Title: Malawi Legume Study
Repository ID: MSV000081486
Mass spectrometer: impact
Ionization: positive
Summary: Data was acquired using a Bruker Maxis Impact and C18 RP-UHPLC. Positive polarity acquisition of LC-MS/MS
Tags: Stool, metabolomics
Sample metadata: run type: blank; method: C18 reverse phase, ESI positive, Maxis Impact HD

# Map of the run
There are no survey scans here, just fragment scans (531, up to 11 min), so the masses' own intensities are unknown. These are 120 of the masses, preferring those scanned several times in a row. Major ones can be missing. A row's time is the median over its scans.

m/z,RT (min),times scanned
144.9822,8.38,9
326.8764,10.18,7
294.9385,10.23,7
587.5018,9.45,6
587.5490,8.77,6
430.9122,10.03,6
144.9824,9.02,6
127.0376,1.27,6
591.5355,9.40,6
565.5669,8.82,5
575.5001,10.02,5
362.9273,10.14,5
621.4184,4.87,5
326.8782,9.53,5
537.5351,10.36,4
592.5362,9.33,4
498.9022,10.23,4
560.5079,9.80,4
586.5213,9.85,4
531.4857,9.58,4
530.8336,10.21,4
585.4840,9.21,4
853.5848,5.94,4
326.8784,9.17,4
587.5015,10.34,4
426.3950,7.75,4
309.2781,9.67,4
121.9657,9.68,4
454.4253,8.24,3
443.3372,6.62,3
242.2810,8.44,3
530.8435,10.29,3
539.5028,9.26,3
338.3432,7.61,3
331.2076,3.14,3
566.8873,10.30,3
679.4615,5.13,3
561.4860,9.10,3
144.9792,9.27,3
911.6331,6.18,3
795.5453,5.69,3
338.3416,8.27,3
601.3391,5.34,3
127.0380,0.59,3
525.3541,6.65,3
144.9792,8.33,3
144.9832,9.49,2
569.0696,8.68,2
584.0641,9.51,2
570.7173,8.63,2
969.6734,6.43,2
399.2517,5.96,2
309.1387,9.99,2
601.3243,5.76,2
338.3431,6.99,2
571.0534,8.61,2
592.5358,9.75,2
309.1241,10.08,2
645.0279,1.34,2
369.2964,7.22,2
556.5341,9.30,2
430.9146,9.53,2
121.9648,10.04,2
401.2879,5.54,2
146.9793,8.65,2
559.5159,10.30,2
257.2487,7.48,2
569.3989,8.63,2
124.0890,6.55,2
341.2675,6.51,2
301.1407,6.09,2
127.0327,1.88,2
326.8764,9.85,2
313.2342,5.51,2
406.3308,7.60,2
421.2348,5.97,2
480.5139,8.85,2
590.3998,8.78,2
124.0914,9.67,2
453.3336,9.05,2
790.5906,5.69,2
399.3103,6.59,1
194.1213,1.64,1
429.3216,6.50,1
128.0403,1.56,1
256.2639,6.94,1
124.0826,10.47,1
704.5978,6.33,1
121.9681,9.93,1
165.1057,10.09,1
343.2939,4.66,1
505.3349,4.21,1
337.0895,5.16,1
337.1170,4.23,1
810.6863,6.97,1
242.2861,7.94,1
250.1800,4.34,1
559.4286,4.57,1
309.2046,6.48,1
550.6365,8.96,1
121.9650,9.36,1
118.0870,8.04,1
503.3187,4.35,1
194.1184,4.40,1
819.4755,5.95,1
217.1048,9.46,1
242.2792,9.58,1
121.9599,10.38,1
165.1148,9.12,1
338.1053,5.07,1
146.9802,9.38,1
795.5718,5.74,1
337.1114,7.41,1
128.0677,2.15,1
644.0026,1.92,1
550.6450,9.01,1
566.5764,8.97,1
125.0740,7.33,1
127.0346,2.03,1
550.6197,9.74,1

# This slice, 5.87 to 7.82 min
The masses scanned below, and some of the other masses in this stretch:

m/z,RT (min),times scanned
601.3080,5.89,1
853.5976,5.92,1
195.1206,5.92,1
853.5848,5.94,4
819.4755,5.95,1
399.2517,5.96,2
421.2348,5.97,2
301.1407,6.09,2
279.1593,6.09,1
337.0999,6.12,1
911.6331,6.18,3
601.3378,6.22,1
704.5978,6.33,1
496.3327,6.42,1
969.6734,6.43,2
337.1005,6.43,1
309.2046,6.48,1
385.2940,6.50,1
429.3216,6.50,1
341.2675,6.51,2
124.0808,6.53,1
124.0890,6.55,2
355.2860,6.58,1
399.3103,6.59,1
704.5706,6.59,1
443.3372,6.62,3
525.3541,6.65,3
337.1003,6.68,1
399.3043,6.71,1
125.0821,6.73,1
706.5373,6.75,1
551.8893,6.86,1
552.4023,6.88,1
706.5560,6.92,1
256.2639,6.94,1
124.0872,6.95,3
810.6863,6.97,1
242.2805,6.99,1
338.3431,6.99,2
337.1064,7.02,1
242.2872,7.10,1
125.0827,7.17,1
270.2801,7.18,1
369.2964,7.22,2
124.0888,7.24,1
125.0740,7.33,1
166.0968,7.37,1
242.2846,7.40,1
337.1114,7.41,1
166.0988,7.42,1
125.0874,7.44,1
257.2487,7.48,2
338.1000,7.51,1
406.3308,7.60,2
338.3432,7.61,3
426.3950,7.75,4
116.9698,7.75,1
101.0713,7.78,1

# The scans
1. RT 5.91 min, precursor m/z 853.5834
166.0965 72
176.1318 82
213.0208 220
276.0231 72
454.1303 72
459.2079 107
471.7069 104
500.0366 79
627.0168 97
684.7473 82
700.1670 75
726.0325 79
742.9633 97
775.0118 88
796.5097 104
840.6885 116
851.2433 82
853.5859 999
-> Best ion formula, uncertain: C42H86NaO15+. Another ion of the same compound would help confirm this.

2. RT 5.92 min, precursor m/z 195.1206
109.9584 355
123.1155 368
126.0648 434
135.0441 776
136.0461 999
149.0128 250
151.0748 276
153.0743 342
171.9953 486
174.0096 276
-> Precursor loses C3H6 to 153.0743, C3H9N to 136.0461. No confident formula. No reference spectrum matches.

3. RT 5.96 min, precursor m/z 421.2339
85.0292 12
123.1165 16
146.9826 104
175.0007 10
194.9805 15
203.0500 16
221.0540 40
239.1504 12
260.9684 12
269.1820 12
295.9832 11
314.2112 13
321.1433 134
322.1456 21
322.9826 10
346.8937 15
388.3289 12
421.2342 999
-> [M+Na]+ of C18H39O7P; best candidate, uncertain: Tri(butoxyethyl)phosphate, CCCCOCCOP(=O)(OCCOCCCC)OCCOCCCC. Class: Organic phosphoric acids and derivatives.
Chance of each structure for C18H39O7P [M+Na]+:
  70% Tri(butoxyethyl)phosphate, CCCCOCCOP(=O)(OCCOCCCC)OCCOCCCC
  30% not listed
Peak formulas, by exact mass:
  85.0292: C4H5O2+
  123.1165: C9H15+
  146.9826: C2H5NaO4P+
  221.0540: C6H15NaO5P+
  321.1433: C12H27NaO6P+ loss of C6H12O
  421.2342: C18H39NaO7P+ precursor

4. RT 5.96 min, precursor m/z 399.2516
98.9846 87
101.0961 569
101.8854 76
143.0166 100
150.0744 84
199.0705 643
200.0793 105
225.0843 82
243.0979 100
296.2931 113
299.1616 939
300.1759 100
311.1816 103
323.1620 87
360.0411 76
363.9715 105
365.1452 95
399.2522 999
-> Comes out with scan 3, and the two masses fit one molecule, C18H39O7P, as [M+Na]+ there and [M+H]+ here. [M+H]+ of C18H39O7P; probably Tri(butoxyethyl)phosphate, CCCCOCCOP(=O)(OCCOCCCC)OCCOCCCC or a near isomer.
Chance of each structure for C18H39O7P [M+H]+:
  53% Tri(butoxyethyl)phosphate, CCCCOCCOP(=O)(OCCOCCCC)OCCOCCCC
  18% tris[1-(2-methylpropoxy)ethyl] phosphate, CC(C)COC(C)OP(=O)(OC(C)OCC(C)C)OC(C)OCC(C)C
  29% not listed
Peak formulas, by exact mass:
  98.9846: H4O4P+
  101.0961: C6H13O+
  243.0979: C8H20O6P+ loss of C10H20O
  299.1616: C12H28O6P+ loss of C6H12O
  399.2522: C18H40O7P+ precursor

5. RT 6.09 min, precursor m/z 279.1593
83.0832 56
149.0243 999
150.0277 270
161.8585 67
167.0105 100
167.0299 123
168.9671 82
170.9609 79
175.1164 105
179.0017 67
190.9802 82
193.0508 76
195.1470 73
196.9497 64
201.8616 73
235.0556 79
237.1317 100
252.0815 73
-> Likely formula C16H22O4 ([M+H]+, ion C16H23O4+). Class: Benzene and substituted derivatives.
Peak formulas, by exact mass:
  149.0243: C8H5O3+ loss of C8H18O
  193.0508: C10H9O4+ loss of C6H14

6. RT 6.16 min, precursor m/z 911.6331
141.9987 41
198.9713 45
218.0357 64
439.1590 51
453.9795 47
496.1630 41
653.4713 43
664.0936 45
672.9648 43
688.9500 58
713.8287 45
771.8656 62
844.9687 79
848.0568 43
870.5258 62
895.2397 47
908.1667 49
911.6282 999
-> Best ion formula, uncertain: C45H92NaO16+. Another ion of the same compound would help confirm this.

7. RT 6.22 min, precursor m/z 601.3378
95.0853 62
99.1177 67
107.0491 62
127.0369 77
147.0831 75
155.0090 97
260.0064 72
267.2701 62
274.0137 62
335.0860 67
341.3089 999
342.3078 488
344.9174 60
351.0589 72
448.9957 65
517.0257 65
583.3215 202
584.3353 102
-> Best ion formula, uncertain: C27H54O12P+. A better scan would help confirm this.

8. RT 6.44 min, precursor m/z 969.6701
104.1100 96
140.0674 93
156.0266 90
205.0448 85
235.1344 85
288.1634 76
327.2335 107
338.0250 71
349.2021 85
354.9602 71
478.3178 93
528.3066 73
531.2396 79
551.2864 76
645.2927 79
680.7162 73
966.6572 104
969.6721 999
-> Best ion formula, uncertain: C48H98NaO17+. Another ion of the same compound would help confirm this.

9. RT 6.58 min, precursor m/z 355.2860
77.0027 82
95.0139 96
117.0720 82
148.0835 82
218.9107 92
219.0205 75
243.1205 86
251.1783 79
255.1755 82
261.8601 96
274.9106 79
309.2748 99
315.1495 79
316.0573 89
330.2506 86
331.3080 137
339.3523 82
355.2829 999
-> Best ion formula, uncertain: C21H39O4+. A better scan would help confirm this.

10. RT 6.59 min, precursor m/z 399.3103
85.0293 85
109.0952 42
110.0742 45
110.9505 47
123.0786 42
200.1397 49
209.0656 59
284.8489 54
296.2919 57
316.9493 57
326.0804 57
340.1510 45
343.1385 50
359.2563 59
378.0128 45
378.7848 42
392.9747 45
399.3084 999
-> Best ion formula, uncertain: C21H44NaO5+. Another ion of the same compound would help confirm this.

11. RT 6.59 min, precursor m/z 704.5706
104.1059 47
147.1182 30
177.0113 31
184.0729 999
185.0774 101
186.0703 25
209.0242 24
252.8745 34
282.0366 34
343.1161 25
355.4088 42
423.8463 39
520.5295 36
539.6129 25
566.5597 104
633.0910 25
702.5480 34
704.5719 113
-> Likely formula C38H75N2O6P ([M+NH4]+, ion C38H79N3O6P+).
Peak formulas, by exact mass:
  104.1059: C5H14NO+
  566.5597: C35H72N3O2+ loss of C3H7O4P
  704.5719: C38H79N3O6P+ precursor

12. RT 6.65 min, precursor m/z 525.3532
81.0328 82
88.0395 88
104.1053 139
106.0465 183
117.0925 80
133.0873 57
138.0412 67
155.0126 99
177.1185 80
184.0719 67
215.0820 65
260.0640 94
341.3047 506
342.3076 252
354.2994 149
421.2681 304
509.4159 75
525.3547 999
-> Low-mass fragments fit 88.0395 C3H6NO2+. No confident formula. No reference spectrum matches.

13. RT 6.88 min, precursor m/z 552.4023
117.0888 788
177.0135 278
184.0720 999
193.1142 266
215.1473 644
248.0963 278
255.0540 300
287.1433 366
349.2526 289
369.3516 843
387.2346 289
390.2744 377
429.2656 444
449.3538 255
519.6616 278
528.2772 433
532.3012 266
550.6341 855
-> Best ion formula, uncertain: C28H59NO7P+. Some main peaks are unassigned, so the spectrum may be mixed.

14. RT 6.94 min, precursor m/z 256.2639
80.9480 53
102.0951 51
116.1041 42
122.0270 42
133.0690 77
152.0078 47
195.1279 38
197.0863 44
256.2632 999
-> Best ion formula, uncertain: C16H34NO+. A better scan would help confirm this.

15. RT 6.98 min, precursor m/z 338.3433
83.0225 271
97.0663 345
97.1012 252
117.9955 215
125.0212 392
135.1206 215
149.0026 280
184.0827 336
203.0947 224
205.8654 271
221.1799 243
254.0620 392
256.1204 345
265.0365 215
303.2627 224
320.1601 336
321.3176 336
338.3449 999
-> Best ion formula, uncertain: C22H44NO+. A better scan would help confirm this.

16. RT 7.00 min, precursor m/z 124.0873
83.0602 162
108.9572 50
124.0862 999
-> The ion is C6H10N3+. A better scan would help confirm this.
Peak formulas, by exact mass:
  83.0602: C4H7N2+ loss of C2H3N
  124.0862: C6H10N3+ precursor

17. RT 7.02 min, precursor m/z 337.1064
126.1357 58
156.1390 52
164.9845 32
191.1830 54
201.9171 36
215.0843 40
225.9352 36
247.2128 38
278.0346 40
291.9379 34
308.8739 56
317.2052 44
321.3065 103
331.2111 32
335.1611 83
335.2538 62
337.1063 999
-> Best ion formula, uncertain: C18H18NaO5+. A better scan would help confirm this.

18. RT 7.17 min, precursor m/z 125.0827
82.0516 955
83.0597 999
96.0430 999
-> Likely formula C5H8N4 ([M+H]+, ion C5H9N4+).
Peak formulas, by exact mass:
  83.0597: C4H7N2+ loss of CH2N2

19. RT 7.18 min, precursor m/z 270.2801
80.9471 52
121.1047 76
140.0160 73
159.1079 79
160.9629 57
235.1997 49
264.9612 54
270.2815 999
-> Best ion formula, uncertain: C17H36NO+. A better scan would help confirm this.

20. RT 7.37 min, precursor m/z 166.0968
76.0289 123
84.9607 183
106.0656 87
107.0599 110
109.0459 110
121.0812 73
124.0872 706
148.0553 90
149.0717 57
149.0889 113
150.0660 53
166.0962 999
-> Likely formula C8H11N3O ([M+H]+, ion C8H12N3O+). A better scan would help confirm this.
Peak formulas, by exact mass:
  106.0656: C7H8N+ loss of CH4N2O
  107.0599: C6H7N2+ loss of C2H5NO
  124.0872: C6H10N3+ loss of C2H2O
  149.0717: C8H9N2O+ loss of NH3
  150.0660: C7H8N3O+ loss of CH4
  166.0962: C8H12N3O+ precursor

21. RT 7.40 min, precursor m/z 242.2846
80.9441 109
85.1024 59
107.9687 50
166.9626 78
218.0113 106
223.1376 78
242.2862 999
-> The ion is C16H36N+.

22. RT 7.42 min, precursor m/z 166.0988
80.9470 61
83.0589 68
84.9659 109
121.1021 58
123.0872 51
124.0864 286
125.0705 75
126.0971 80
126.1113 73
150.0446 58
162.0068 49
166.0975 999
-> Best ion formula, uncertain: C8H12N3O+. A better scan would help confirm this.

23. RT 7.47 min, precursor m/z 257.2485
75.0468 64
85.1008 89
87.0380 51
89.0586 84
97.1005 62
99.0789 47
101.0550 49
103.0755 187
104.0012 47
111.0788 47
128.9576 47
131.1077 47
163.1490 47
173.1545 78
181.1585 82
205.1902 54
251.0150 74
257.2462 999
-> The ion is C16H33O2+.

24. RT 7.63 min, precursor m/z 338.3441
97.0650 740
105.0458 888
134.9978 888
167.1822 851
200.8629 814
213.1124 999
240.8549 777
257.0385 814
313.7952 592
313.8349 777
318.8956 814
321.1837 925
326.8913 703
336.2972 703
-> Best ion formula, uncertain: C22H44NO+. A better scan would help confirm this.

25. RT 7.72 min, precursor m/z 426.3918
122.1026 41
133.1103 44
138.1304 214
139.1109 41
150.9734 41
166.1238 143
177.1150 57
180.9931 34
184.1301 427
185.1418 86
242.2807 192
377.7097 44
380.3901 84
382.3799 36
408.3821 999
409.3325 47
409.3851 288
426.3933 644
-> The ion is C26H52NO3+. A better scan would help confirm this.
Peak formulas, by exact mass:
  139.1109: C9H15O+
  166.1238: C10H16NO+
  380.3901: C25H50NO+ loss of CH2O2
  408.3821: C26H50NO2+ loss of H2O
  426.3933: C26H52NO3+ precursor

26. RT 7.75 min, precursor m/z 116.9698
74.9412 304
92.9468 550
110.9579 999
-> Likely inorganic or metal-containing ion.

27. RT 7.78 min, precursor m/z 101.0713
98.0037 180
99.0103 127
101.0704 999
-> Best ion formula, uncertain: C4H9N2O+.

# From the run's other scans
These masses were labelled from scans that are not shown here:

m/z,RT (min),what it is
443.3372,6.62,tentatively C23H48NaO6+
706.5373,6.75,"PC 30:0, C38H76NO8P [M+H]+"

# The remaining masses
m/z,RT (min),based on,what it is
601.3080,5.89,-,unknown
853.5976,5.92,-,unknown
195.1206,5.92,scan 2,unknown
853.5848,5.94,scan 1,tentatively C42H86NaO15+
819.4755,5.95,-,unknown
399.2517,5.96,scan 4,"likely Tri(butoxyethyl)phosphate or an isomer, C18H39O7P [M+H]+, usually a lab contaminant"
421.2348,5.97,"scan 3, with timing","probably [M+Na]+ of the molecule that gives 399.2517 (likely Tri(butoxyethyl)phosphate or an isomer), usually a lab contaminant"
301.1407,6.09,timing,probably [M+Na]+ of the molecule that gives 279.1593 (C16H22O4)
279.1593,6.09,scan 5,probably C16H22O4 [M+H]+
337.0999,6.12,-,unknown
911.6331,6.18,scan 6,tentatively C45H92NaO16+
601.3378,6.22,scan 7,tentatively C27H54O12P+
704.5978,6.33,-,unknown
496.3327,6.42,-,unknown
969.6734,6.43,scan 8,tentatively C48H98NaO17+
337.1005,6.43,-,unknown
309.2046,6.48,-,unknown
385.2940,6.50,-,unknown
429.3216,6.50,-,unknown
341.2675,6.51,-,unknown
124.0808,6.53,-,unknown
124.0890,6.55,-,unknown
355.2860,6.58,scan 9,tentatively C21H39O4+
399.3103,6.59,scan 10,tentatively C21H44NaO5+
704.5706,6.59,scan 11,probably C38H75N2O6P [M+NH4]+
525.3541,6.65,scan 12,unknown
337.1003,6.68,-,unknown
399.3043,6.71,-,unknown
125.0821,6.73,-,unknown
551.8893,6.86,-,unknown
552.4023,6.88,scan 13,tentatively C28H59NO7P+ (the spectrum may be mixed)
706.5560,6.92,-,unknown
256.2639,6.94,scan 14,tentatively C16H34NO+
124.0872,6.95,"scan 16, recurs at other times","probably C6H10N3+ (perhaps background, or a peak's tail)"
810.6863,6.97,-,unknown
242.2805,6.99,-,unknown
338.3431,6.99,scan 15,tentatively C22H44NO+
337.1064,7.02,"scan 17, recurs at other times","tentatively C18H18NaO5+ (perhaps background, or a peak's tail)"
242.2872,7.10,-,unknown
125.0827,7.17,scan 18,probably C5H8N4 [M+H]+
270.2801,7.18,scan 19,tentatively C17H36NO+
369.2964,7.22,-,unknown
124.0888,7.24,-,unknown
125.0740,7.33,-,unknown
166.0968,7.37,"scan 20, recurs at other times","probably C8H11N3O [M+H]+ (perhaps background, or a peak's tail)"
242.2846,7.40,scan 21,probably C16H36N+
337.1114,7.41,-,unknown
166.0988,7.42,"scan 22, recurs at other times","tentatively C8H12N3O+ (perhaps background, or a peak's tail)"
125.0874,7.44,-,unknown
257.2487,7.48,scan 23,probably C16H33O2+
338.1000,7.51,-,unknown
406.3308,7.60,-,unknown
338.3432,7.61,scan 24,tentatively C22H44NO+
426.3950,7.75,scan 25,probably C26H52NO3+
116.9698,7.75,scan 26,probably an inorganic or metal-containing ion
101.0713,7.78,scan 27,tentatively C4H9N2O+

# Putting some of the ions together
- At 5.96 min, 2 masses probably come from one molecule, likely Tri(butoxyethyl)phosphate or an isomer (C18H39O7P), usually a lab contaminant: 399.2517 [M+H]+ and 421.2348 [M+Na]+.
- At 6.09 min, 2 masses probably come from one molecule, C16H22O4: 279.1593 [M+H]+ and 301.1407 [M+Na]+.